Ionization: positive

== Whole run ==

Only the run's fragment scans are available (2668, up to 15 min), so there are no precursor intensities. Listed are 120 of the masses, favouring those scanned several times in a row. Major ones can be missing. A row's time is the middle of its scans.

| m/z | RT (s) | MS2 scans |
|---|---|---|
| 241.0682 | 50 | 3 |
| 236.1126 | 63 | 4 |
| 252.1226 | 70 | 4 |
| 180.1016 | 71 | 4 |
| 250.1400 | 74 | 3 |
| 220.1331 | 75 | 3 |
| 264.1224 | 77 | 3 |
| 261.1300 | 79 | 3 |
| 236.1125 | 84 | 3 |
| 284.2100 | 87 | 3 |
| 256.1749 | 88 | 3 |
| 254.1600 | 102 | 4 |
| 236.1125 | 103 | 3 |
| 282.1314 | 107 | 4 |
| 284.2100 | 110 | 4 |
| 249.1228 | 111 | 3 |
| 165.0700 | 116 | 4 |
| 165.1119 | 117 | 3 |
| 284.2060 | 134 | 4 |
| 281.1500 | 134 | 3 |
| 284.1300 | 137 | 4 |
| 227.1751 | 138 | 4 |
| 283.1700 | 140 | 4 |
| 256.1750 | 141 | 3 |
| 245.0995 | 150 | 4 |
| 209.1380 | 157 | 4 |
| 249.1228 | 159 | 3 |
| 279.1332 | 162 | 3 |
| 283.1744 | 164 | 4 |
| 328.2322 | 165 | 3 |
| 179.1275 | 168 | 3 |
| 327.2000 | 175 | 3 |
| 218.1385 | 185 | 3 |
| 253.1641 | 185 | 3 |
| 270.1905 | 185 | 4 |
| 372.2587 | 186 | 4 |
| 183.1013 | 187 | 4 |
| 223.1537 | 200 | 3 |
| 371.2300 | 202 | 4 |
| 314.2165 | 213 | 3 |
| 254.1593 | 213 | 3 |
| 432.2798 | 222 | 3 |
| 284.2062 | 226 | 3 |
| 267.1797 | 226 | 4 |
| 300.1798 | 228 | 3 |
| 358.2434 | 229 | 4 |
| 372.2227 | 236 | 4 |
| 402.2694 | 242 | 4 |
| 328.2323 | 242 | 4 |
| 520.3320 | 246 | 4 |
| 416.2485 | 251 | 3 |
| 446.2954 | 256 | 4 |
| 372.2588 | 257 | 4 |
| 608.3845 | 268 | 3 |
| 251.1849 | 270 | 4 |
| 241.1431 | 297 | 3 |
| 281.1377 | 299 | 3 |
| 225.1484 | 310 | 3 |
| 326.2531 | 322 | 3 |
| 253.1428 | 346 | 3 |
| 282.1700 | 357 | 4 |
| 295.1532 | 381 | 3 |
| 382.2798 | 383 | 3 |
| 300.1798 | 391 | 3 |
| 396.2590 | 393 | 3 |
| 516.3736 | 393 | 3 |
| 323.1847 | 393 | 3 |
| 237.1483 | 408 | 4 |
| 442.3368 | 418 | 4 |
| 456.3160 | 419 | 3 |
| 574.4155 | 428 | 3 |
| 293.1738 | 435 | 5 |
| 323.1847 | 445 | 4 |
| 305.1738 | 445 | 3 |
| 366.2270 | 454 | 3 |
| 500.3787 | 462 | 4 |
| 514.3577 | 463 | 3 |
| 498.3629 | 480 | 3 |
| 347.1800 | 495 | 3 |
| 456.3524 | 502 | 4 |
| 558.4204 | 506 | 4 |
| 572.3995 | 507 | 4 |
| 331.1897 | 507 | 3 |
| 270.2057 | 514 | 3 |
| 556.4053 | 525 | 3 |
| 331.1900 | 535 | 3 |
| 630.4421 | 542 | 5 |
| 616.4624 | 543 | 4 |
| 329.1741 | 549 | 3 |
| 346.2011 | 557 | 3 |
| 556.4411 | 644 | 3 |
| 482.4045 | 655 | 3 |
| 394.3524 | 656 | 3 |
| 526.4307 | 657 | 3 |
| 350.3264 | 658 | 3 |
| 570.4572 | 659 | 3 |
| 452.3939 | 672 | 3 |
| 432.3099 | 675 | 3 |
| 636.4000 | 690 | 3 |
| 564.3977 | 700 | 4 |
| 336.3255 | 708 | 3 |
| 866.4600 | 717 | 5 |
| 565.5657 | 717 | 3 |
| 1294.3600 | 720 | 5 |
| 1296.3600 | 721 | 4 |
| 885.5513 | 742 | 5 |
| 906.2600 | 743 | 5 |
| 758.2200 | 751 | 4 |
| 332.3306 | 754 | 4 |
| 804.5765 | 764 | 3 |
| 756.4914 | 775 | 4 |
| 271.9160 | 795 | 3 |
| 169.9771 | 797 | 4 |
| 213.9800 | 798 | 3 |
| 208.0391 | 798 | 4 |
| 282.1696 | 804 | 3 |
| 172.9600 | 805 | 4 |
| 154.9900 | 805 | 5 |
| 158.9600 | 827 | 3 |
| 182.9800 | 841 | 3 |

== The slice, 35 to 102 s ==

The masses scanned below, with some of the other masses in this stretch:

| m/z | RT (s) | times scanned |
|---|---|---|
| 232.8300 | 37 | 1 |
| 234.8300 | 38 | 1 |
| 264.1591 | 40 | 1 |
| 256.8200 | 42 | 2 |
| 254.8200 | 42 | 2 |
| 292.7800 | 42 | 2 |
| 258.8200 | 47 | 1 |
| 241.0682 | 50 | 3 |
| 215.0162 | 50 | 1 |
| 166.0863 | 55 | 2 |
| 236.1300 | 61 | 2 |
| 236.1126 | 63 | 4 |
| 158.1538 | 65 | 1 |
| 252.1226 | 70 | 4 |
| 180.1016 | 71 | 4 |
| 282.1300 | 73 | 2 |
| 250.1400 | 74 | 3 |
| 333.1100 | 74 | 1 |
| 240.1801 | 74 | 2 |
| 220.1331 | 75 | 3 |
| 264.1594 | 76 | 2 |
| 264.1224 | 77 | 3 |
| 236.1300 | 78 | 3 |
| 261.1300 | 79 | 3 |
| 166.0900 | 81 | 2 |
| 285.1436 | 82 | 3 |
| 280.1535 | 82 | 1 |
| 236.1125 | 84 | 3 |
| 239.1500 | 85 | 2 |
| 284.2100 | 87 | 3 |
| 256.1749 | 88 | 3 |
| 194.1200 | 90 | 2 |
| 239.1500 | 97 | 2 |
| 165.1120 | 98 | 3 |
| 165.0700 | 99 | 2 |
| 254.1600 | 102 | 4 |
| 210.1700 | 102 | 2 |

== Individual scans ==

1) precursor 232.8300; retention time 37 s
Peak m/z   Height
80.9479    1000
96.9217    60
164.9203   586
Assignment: Reads as inorganic or metal-containing ion.

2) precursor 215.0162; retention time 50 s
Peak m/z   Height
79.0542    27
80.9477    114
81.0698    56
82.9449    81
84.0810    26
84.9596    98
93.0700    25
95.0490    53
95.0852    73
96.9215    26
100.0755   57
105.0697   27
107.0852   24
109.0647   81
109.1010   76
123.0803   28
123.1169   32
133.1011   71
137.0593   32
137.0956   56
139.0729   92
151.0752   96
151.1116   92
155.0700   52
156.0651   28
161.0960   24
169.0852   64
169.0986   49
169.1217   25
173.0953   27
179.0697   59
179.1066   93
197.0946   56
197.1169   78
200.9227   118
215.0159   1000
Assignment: Formula: undetermined. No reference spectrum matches.

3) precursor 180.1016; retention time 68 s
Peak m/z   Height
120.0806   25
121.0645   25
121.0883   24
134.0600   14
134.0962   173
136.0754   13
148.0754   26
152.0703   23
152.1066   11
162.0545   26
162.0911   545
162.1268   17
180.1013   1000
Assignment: C10H14NO2+; most likely C10H13NO2 as [M+H]+. No structure assigned.
Annotated peaks:
120.0806 = C8H10N+ (loss of C2H4O2)
121.0645 = C8H9O+ (loss of C2H5NO)
134.0962 = C9H12N+ (loss of CH2O2)
148.0754 = C9H10NO+ (loss of CH4O)
152.0703 = C8H10NO2+ (loss of C2H4)
162.0911 = C10H12NO+ (loss of H2O)
180.1013 = C10H14NO2+ precursor
Possible structures for C10H13NO2 [M+H]+ (probability):
fusaric acid, CCCCc1ccc(C(=O)O)nc1 10%
3-(5-ethyl-2-pyridinyl)propanoic acid, CCc1ccc(CCC(=O)O)nc1 4%
not listed 86%

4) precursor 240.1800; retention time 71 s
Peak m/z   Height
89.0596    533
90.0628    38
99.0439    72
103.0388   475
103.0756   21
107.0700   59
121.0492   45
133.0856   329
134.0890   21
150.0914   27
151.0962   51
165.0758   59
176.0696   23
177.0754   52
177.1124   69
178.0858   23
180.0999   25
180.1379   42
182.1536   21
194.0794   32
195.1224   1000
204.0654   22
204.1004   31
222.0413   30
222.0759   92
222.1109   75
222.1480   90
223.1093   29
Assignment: C10H26NO5+; most likely C10H22O5 as [M+NH4]+. No structure assigned. Likely class: Organooxygen compounds.
Annotated peaks:
89.0596 = C4H9O2+
99.0439 = C5H7O2+
103.0388 = C4H7O3+
107.0700 = C4H11O3+ (loss of C6H15NO2)
121.0492 = C4H9O4+
151.0962 = C6H15O4+ (loss of C4H11NO)
177.1124 = C8H17O4+
195.1224 = C8H19O5+ (loss of C2H7N)
Possible structures for C10H22O5 [M+NH4]+ (probability):
3,6,9,12-Tetraoxatetradecan-1-ol, CCOCCOCCOCCOCCO 43%
not listed 57%

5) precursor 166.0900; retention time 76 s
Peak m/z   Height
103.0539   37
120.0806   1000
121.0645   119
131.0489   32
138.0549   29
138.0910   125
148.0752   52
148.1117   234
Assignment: Formula: undetermined. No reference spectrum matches.

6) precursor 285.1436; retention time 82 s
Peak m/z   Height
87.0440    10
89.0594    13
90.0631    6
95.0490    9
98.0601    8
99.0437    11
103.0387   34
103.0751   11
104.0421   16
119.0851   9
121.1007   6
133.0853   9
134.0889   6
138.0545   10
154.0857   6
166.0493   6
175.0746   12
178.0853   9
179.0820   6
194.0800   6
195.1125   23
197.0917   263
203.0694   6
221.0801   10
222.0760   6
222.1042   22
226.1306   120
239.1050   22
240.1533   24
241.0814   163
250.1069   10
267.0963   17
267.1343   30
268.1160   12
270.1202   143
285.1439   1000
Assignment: C13H21N2O5+; most likely C13H20N2O5 as [M+H]+. No structure assigned. Likely class: Carboxylic acids and derivatives.
Annotated peaks:
89.0594 = C4H9O2+ (loss of C9H12N2O3)
99.0437 = C5H7O2+ (loss of C8H14N2O3)
103.0387 = C4H7O3+ (loss of C9H14N2O2)
103.0751 = C5H11O2+ (loss of C8H10N2O3)
175.0746 = C11H11O2+
195.1125 = C10H15N2O2+ (loss of C3H6O3)
197.0917 = C9H13N2O3+ (loss of C4H8O2)
226.1306 = C11H18N2O3+•
241.0814 = C10H13N2O5+ (loss of C3H8)
267.1343 = C13H19N2O4+ (loss of H2O)
270.1202 = C12H18N2O5+•
285.1439 = C13H21N2O5+ precursor
Possible structures for C13H20N2O5 [M+H]+ (probability):
Palythene, CC=CNC1=C(OC)C(=NCC(=O)O)CC(O)(CO)C1 31%
not listed 69%

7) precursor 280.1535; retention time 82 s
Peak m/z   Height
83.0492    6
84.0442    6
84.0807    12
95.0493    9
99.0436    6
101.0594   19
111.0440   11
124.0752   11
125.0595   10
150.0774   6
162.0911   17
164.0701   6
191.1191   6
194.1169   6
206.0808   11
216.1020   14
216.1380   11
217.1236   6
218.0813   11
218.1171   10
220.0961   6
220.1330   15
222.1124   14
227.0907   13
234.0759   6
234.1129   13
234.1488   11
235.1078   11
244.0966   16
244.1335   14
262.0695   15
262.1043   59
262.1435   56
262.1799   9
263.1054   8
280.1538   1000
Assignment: Best ion formula, uncertain: C15H22NO4+.
Annotated peaks:
83.0492 = C5H7O+ (loss of C10H15NO3)
84.0442 = C4H6NO+ (loss of C11H16O3)
84.0807 = C5H10N+ (loss of C10H12O4)
95.0493 = C6H7O+ (loss of C9H15NO3)
99.0436 = C5H7O2+ (loss of C10H15NO2)
101.0594 = C5H9O2+ (loss of C10H13NO2)
111.0440 = C6H7O2+ (loss of C9H15NO2)
124.0752 = C7H10NO+ (loss of C8H12O3)
125.0595 = C7H9O2+ (loss of C8H13NO2)
162.0911 = C10H12NO+ (loss of C5H10O3)
164.0701 = C9H10NO2+ (loss of C6H12O2)
194.1169 = C11H16NO2+ (loss of C4H6O2)
206.0808 = C11H12NO3+ (loss of C4H10O)
216.1020 = C13H14NO2+
216.1380 = C14H18NO+ (loss of CH2O2 + H2O)
218.0813 = C12H12NO3+
218.1171 = C13H16NO2+ (loss of C2H6O2)
220.0961 = C12H14NO3+ (loss of C3H8O)
220.1330 = C13H18NO2+ (loss of C2H4O2)
222.1124 = C12H16NO3+ (loss of C3H6O)
234.1129 = C13H16NO3+ (loss of C2H6O)
234.1488 = C14H20NO2+ (loss of CH2O2)
244.1335 = C15H18NO2+ (loss of 2 H2O)
262.1435 = C15H20NO3+ (loss of H2O)
280.1538 = C15H22NO4+ precursor

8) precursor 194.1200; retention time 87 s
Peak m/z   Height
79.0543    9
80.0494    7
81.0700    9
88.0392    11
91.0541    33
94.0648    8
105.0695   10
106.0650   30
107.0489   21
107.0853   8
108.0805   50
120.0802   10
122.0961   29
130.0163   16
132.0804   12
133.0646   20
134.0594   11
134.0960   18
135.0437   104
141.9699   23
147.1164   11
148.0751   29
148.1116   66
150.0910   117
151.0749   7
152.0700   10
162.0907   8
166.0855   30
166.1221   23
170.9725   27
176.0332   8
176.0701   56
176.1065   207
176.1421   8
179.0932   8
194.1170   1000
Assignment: C11H16NO2+; most likely C11H15NO2 as [M+H]+. No structure assigned.
Annotated peaks:
79.0543 = C6H7+ (loss of C5H9NO2)
81.0700 = C6H9+ (loss of C5H7NO2)
88.0392 = C3H6NO2+ (loss of C8H10)
91.0541 = C7H7+ (loss of C4H9NO2)
94.0648 = C6H8N+ (loss of C5H8O2)
105.0695 = C8H9+ (loss of C3H7NO2)
106.0650 = C7H8N+ (loss of C4H8O2)
107.0489 = C7H7O+ (loss of C4H9NO)
107.0853 = C8H11+ (loss of C3H5NO2)
108.0805 = C7H10N+ (loss of C4H6O2)
120.0802 = C8H10N+ (loss of C3H6O2)
122.0961 = C8H12N+ (loss of C3H4O2)
132.0804 = C9H10N+ (loss of C2H6O2)
133.0646 = C9H9O+ (loss of C2H7NO)
134.0594 = C8H8NO+ (loss of C3H8O)
134.0960 = C9H12N+ (loss of C2H4O2)
135.0437 = C8H7O2+ (loss of C3H9N)
148.0751 = C9H10NO+ (loss of C2H6O)
148.1116 = C10H14N+ (loss of CH2O2)
150.0910 = C9H12NO+ (loss of C2H4O)
152.0700 = C8H10NO2+ (loss of C3H6)
166.0855 = C9H12NO2+ (loss of C2H4)
166.1221 = C10H16NO+ (loss of CO)
176.1065 = C11H14NO+ (loss of H2O)
194.1170 = C11H16NO2+ precursor

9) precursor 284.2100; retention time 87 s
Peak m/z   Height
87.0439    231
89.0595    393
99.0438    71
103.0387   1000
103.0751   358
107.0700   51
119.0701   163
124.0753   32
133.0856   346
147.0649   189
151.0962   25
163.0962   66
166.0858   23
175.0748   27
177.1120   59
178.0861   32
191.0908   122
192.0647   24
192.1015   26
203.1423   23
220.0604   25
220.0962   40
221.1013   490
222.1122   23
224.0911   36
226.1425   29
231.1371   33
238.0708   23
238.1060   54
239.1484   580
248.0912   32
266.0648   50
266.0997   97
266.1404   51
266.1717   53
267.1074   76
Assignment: Formula: undetermined. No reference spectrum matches.

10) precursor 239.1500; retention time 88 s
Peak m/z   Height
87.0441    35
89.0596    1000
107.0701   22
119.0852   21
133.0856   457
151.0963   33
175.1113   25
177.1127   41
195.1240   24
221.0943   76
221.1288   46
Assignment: Small ions: 89.0596 C4H9O2+. Commonly read as 89.0596 (polyethylene glycol unit), though other structures fit. Formula: undetermined. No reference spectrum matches.

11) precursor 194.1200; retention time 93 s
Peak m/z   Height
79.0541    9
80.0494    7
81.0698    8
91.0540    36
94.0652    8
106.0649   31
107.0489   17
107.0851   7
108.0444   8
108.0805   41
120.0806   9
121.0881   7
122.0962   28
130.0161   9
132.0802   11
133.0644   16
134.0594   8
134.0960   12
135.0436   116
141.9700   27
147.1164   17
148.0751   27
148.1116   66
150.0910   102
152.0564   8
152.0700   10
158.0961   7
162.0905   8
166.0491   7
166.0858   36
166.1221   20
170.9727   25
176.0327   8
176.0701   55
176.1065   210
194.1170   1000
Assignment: C11H16NO2+; most likely C11H15NO2 as [M+H]+. No structure assigned.
Annotated peaks:
79.0541 = C6H7+ (loss of C5H9NO2)
91.0540 = C7H7+ (loss of C4H9NO2)
106.0649 = C7H8N+ (loss of C4H8O2)
107.0489 = C7H7O+ (loss of C4H9NO)
108.0805 = C7H10N+ (loss of C4H6O2)
120.0806 = C8H10N+ (loss of C3H6O2)
122.0962 = C8H12N+ (loss of C3H4O2)
132.0802 = C9H10N+ (loss of C2H6O2)
133.0644 = C9H9O+ (loss of C2H7NO)
134.0960 = C9H12N+ (loss of C2H4O2)
135.0436 = C8H7O2+ (loss of C3H9N)
148.0751 = C9H10NO+ (loss of C2H6O)
148.1116 = C10H14N+ (loss of CH2O2)
150.0910 = C9H12NO+ (loss of C2H4O)
152.0700 = C8H10NO2+ (loss of C3H6)
166.0858 = C9H12NO2+ (loss of C2H4)
166.1221 = C10H16NO+ (loss of CO)
176.1065 = C11H14NO+ (loss of H2O)
194.1170 = C11H16NO2+ precursor

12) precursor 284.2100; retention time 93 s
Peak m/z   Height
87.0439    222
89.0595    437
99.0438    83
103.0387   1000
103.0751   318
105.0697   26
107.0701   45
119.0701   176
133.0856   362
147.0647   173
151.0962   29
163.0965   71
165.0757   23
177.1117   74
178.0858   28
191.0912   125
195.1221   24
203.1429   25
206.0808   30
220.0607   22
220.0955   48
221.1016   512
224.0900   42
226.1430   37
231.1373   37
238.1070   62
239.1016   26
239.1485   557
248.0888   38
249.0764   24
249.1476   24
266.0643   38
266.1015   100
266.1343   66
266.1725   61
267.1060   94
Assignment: Formula: undetermined. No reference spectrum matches.

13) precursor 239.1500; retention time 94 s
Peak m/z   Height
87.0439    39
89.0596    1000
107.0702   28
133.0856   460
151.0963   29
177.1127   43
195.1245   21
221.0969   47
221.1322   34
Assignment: Small ions: 89.0596 C4H9O2+. Commonly read as 89.0596 (polyethylene glycol unit), though other structures fit. Formula: undetermined. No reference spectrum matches.

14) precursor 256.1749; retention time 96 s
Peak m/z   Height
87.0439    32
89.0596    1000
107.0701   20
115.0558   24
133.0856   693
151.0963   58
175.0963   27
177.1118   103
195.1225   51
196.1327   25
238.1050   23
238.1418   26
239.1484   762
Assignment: [M+NH4]+ of C10H22O6; best candidate, uncertain: pentaethylene glycol, OCCOCCOCCOCCOCCO. Likely class: Organooxygen compounds.
Annotated peaks:
89.0596 = C4H9O2+
151.0963 = C6H15O4+ (loss of C4H11NO2)
177.1118 = C8H17O4+
195.1225 = C8H19O5+ (loss of C2H7NO)
239.1484 = C10H23O6+ (loss of NH3)
Possible structures for C10H22O6 [M+NH4]+ (probability):
pentaethylene glycol, OCCOCCOCCOCCOCCO 51%
not listed 49%

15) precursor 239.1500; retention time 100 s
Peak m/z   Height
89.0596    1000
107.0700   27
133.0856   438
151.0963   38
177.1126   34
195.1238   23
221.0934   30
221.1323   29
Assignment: Small ions: 89.0596 C4H9O2+. Commonly read as 89.0596 (polyethylene glycol unit), though other structures fit. Formula: undetermined. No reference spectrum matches.

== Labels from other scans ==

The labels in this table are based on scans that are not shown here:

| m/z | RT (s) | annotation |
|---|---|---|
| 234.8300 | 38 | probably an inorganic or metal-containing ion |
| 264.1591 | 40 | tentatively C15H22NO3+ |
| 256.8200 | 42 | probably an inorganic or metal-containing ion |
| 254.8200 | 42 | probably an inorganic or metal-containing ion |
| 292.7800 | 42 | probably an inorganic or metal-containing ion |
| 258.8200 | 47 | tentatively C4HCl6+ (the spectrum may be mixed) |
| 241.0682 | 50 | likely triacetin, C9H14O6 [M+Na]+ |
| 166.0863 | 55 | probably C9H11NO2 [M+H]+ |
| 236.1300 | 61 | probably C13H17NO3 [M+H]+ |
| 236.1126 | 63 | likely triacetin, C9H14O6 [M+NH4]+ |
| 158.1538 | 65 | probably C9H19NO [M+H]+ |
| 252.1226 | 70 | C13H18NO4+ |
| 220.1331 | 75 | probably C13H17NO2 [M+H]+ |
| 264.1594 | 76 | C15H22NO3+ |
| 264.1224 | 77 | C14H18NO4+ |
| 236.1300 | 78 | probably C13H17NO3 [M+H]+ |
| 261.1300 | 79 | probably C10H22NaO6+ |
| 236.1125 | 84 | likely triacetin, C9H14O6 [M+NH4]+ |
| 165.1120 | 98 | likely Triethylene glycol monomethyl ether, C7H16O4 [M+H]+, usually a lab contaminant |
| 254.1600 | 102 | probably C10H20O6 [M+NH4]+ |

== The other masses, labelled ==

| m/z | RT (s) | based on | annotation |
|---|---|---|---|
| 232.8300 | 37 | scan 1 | probably an inorganic or metal-containing ion |
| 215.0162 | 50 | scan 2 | no label |
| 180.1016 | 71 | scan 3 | probably C10H13NO2 [M+H]+ |
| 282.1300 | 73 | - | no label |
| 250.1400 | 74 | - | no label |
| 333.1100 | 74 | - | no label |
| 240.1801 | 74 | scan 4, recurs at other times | probably C10H22O5 [M+NH4]+ (perhaps background, or a peak's tail) |
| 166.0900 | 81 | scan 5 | no label |
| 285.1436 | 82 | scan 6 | probably C13H20N2O5 [M+H]+ |
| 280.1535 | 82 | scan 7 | tentatively C15H22NO4+ |
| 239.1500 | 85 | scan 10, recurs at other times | no label (perhaps background, or a peak's tail) |
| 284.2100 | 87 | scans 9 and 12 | no label |
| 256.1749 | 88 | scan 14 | tentatively pentaethylene glycol, C10H22O6 [M+NH4]+, usually a lab contaminant |
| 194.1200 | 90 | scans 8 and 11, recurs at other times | probably C11H15NO2 [M+H]+ (perhaps background, or a peak's tail) |
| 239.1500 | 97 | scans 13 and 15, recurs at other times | no label (perhaps background, or a peak's tail) |
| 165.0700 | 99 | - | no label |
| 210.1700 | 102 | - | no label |